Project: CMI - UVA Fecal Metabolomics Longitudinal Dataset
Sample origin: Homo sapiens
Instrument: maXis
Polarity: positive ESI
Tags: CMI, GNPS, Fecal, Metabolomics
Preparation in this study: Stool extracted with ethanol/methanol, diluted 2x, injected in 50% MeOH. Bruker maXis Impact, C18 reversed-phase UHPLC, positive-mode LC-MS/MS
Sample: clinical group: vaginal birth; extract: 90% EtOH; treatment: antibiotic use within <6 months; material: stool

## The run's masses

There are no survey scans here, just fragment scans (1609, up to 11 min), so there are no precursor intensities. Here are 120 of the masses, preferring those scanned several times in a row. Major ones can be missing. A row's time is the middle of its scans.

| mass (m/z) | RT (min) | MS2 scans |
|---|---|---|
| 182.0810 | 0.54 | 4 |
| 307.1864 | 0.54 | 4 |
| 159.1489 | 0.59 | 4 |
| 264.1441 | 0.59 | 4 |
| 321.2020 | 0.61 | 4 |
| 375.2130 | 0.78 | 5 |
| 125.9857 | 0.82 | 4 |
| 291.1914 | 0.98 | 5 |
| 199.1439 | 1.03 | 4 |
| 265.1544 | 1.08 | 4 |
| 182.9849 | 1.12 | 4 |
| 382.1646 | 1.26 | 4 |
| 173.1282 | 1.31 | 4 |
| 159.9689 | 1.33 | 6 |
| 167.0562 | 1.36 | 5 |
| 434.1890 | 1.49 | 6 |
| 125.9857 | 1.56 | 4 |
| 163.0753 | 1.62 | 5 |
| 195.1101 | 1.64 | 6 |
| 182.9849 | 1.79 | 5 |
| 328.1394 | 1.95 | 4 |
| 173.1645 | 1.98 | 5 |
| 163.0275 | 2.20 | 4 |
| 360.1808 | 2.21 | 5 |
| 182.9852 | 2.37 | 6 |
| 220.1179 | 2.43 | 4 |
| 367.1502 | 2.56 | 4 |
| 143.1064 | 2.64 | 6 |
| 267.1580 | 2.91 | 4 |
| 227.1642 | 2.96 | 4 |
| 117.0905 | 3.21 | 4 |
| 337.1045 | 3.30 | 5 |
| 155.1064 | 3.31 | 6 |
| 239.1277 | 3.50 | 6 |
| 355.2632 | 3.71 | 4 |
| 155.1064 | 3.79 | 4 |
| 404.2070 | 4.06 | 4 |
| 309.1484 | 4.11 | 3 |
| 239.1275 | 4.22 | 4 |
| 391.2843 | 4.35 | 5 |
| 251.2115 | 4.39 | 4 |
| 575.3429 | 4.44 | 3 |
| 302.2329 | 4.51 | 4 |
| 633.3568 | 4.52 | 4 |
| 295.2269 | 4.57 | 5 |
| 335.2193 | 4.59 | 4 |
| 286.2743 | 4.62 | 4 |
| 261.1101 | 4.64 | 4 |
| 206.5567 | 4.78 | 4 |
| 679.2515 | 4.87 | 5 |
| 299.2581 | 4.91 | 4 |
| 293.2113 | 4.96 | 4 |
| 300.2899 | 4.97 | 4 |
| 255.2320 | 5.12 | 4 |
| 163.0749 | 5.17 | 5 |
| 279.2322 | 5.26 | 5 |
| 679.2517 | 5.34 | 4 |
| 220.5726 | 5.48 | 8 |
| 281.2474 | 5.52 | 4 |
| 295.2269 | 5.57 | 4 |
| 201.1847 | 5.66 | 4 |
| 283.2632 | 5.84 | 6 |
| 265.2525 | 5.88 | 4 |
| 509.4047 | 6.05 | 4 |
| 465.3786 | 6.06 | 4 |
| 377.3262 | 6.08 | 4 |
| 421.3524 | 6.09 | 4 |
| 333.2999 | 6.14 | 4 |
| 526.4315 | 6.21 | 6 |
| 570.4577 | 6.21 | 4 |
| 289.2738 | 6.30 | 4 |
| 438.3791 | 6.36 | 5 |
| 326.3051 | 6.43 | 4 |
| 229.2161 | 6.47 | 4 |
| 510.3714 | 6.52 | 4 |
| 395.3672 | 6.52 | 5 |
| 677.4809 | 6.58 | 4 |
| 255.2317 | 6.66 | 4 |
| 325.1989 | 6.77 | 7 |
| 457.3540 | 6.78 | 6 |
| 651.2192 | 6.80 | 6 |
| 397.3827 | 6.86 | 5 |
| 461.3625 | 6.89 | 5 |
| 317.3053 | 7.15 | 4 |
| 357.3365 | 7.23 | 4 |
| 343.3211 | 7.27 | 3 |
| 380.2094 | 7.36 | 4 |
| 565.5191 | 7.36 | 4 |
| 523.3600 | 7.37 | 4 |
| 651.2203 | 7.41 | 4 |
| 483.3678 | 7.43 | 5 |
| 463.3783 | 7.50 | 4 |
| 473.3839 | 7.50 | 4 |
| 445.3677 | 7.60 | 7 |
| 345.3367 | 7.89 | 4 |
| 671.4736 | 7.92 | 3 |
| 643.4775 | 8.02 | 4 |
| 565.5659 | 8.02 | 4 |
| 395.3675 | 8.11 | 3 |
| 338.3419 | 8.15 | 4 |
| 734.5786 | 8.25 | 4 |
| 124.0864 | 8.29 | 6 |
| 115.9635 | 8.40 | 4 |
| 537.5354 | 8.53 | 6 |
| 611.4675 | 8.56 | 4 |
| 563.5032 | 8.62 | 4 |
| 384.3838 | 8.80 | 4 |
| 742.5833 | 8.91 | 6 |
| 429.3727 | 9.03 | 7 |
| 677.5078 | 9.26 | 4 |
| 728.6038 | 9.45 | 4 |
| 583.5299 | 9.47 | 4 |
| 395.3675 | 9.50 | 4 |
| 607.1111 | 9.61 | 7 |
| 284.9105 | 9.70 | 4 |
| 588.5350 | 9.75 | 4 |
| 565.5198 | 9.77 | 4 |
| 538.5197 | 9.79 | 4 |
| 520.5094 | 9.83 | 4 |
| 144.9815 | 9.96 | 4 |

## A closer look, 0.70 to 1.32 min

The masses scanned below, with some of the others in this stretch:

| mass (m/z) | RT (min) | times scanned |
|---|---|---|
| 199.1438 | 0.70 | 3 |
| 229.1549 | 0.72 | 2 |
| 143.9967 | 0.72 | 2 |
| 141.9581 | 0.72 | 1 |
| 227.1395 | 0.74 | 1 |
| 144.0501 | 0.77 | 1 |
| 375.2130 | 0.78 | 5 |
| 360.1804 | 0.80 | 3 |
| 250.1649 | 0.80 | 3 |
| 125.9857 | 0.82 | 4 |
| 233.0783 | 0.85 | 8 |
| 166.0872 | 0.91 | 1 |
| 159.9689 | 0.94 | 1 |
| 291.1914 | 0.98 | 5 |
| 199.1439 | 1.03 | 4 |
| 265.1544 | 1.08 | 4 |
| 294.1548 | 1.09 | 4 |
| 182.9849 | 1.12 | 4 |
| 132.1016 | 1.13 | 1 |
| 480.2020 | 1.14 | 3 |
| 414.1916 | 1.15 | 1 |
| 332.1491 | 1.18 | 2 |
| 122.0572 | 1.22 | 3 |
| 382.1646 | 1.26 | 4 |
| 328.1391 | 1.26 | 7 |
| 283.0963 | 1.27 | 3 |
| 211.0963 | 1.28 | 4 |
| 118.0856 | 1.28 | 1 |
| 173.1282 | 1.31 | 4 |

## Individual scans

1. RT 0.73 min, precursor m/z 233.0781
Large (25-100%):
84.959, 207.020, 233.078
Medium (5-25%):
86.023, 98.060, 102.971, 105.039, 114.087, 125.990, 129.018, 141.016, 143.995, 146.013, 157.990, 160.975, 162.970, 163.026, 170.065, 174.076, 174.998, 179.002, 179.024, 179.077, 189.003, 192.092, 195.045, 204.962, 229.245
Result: The ion is C11H14NaO4+. Another ion of the same compound would help confirm this. Much of the strong signal is not assigned to this ion.

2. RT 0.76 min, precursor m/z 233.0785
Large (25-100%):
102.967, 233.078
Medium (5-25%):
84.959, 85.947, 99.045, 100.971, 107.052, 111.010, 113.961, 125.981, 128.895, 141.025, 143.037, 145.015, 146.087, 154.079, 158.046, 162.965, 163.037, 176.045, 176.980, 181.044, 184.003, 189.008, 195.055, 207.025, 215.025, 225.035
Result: The ion is C11H14NaO4+. Another ion of the same compound would help confirm this. Much of the strong signal is not assigned to this ion.

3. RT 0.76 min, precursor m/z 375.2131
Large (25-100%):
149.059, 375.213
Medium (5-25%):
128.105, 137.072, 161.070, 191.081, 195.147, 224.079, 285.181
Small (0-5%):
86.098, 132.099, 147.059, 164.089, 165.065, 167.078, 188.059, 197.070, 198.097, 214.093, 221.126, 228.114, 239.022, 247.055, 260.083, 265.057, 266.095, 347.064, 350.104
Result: Small ions: 165.065 C8H9N2O2+, 161.070 C9H9N2O+.

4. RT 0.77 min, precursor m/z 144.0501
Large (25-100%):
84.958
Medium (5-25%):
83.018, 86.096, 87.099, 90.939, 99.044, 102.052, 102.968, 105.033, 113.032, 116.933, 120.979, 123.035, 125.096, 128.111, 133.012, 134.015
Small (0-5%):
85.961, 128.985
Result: Unknown.

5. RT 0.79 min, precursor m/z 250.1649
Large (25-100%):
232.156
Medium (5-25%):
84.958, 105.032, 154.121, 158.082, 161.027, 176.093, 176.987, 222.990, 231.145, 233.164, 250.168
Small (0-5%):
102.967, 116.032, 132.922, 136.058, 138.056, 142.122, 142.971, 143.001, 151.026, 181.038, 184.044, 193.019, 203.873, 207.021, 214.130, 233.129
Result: Ion formula probably C11H24NO5+. A better scan would help confirm this.

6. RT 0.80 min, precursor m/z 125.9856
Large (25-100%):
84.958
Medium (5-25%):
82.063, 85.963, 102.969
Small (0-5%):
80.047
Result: Likely inorganic or metal-containing ion. (p = 0.80)

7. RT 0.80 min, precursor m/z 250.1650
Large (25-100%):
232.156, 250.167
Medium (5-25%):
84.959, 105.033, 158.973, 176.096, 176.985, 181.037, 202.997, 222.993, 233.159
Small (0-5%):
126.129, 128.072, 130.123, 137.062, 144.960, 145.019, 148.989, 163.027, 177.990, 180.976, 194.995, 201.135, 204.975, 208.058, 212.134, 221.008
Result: Ion formula probably C11H24NO5+.

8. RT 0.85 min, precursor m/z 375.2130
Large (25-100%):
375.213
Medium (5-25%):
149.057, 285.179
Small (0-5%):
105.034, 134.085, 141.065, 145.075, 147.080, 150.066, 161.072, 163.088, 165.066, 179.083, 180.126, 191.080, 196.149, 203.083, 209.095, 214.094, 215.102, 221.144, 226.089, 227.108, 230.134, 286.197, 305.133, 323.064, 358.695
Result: Small ions: 145.075 C9H9N2+, 141.065 C6H9N2O2+.

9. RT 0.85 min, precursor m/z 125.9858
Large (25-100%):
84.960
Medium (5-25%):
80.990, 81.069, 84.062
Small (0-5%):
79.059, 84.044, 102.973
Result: Reads as calcium adduct ion (CaC3H4NO2+). (p = 0.65)

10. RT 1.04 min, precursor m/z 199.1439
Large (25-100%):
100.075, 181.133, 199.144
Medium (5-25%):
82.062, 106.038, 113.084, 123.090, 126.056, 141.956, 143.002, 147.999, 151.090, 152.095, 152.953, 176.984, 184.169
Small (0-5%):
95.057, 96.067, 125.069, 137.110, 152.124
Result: The ion is C10H19N2O2+. (p = 0.92).
Peak assignments: 100.075 C5H10NO+ | 181.133 C10H17N2O+ | 199.144 precursor

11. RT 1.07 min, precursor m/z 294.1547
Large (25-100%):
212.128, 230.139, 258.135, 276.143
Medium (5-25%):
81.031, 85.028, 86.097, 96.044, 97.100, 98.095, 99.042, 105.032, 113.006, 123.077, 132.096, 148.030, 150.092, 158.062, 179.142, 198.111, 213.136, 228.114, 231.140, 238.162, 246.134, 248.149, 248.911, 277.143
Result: The ion is C12H24NO7+. (p = 1.00).
Peak assignments: 85.028 C4H5O2+ | 86.097 C5H12N+ | 96.044 C5H6NO+ | 97.100 C7H13+ | 212.128 C11H18NO3+ | 248.149 C11H22NO5+ | 276.143 C12H22NO6+

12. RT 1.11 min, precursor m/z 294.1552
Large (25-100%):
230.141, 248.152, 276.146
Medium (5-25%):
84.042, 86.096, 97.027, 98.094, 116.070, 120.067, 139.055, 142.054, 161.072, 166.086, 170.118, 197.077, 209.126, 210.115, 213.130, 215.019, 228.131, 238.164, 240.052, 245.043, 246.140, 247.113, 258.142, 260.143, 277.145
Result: Ion formula probably C12H24NO7+.

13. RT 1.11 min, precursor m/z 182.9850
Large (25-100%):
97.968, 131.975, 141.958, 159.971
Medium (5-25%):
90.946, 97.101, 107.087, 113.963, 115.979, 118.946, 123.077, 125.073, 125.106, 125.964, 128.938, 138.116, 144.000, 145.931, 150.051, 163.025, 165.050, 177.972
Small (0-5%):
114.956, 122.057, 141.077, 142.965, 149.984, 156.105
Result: Likely inorganic or metal-containing ion. (p = 0.80)

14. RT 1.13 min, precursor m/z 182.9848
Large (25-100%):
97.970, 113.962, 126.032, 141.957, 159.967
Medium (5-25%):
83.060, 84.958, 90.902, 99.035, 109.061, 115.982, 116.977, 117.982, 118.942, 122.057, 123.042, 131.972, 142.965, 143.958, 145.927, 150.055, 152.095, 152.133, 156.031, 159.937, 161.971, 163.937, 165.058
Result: Likely inorganic or metal-containing ion. (p = 0.65)

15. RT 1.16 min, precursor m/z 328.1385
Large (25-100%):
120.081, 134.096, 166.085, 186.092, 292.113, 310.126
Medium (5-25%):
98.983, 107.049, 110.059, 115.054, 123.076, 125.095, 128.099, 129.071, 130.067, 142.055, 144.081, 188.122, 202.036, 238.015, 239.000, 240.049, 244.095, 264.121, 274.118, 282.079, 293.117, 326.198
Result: Ion formula probably C15H22NO7+.

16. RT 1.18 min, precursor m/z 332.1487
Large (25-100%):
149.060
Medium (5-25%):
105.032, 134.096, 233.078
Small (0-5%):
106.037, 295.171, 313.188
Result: Likely Diethylene glycol dibenzoate, O=C(OCCOCCOC(=O)c1ccccc1)c1ccccc1 (C18H18O5, [M+NH4]+). (p = 0.89). Likely class: Benzene and substituted derivatives. A better scan would help confirm this.
Peak assignments: 149.060 C9H9O2+ (*CCOC(=O)c1ccccc1)
Possible structures for C18H18O5 [M+NH4]+ (probability): Diethylene glycol dibenzoate, O=C(OCCOCCOC(=O)c1ccccc1)c1ccccc1: 89% | not listed: 11%

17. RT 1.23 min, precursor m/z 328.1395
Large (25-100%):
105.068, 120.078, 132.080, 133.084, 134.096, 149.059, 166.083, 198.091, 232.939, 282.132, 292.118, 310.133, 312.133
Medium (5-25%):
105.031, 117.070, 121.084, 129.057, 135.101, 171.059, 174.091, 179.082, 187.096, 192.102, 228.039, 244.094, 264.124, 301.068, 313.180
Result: C15H22NO7+; most likely C15H21NO7 as [M+H]+. No structure assigned.

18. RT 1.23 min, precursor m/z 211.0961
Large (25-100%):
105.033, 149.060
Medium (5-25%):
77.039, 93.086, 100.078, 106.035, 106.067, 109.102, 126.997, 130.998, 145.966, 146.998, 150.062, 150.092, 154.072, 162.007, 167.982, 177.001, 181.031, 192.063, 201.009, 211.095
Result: Ion formula probably C11H15O4+. (p = 0.51).
Peak assignments: 77.039 C6H5+ | 105.033 C7H5O+ | 109.102 C8H13+ | 149.060 C9H9O2+ | 211.095 precursor
Possible structures for C11H14O4 [M+H]+ (probability): 2-(2-Hydroxyethoxy)ethyl benzoate, O=C(OCCOCCO)c1ccccc1: 44% | not listed: 56%

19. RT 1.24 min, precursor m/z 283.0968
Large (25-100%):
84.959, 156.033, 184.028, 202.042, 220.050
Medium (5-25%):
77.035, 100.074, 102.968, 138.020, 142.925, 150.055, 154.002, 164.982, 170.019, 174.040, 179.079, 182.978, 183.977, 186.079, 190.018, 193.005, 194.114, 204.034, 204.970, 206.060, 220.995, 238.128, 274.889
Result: Reads as calcium adduct ion (CaC11H19N2O4+). A better scan would help confirm this. (p = 0.77)

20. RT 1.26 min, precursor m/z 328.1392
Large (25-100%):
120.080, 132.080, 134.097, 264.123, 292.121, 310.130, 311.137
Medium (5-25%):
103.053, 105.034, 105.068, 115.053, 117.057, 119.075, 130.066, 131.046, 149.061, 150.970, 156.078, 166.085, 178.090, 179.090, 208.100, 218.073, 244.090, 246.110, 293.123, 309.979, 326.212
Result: C15H22NO7+; most likely C15H21NO7 as [M+H]+. No structure assigned.

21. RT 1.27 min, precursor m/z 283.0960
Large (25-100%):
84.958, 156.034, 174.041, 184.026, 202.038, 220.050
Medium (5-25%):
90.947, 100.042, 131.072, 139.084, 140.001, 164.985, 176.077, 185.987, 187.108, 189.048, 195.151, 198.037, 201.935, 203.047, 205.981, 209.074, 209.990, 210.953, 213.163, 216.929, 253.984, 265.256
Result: Reads as calcium adduct ion (CaC11H19N2O4+). A better scan would help confirm this. (p = 0.76)

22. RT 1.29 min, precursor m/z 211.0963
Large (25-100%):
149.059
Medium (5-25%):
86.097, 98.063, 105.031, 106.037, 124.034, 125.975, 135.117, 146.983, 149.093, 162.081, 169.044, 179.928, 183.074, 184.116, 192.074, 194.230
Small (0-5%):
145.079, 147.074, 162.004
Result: Tentatively 2-(2-Hydroxyethoxy)ethyl benzoate, O=C(OCCOCCO)c1ccccc1 (C11H14O4, [M+H]+). (p = 0.66).
Peak assignments: 149.059 C9H9O2+
Possible structures for C11H14O4 [M+H]+ (probability): 2-(2-Hydroxyethoxy)ethyl benzoate, O=C(OCCOCCO)c1ccccc1: 66% | not listed: 34%

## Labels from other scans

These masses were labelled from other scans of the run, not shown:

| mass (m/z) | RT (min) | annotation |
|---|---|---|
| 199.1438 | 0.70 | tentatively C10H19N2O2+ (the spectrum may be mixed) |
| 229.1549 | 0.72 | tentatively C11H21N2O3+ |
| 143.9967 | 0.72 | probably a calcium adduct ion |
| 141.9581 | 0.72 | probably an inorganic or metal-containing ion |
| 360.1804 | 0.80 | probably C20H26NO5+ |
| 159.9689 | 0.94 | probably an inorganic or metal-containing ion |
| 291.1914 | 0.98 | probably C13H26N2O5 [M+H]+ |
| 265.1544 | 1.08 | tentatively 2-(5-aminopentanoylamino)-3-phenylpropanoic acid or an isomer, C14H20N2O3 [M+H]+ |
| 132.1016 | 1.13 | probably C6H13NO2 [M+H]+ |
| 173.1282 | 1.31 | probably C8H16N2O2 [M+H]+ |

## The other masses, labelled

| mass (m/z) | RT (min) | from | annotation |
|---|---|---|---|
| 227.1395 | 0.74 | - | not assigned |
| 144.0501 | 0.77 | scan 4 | not assigned |
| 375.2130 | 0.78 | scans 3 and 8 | not assigned |
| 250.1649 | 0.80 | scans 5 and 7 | tentatively C11H24NO5+ |
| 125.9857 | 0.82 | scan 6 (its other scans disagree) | probably an inorganic or metal-containing ion |
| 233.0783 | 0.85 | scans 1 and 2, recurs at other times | probably C11H14NaO4+ (the spectrum may be mixed) (perhaps background, or a peak's tail) |
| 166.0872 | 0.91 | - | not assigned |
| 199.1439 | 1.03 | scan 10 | C10H19N2O2+ |
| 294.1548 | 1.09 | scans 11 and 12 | C12H24NO7+ |
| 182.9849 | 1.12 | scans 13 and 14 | probably an inorganic or metal-containing ion |
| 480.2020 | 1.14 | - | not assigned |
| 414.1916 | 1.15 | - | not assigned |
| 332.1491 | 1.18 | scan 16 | likely Diethylene glycol dibenzoate, C18H18O5 [M+NH4]+, usually a lab contaminant |
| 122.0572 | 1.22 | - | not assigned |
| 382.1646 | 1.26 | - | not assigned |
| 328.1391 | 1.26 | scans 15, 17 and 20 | probably C15H21NO7 [M+H]+ |
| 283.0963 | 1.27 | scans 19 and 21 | probably a calcium adduct ion |
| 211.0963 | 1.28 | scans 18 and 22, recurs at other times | tentatively 2-(2-Hydroxyethoxy)ethyl benzoate, C11H14O4 [M+H]+, usually a lab contaminant (perhaps background, or a peak's tail) |
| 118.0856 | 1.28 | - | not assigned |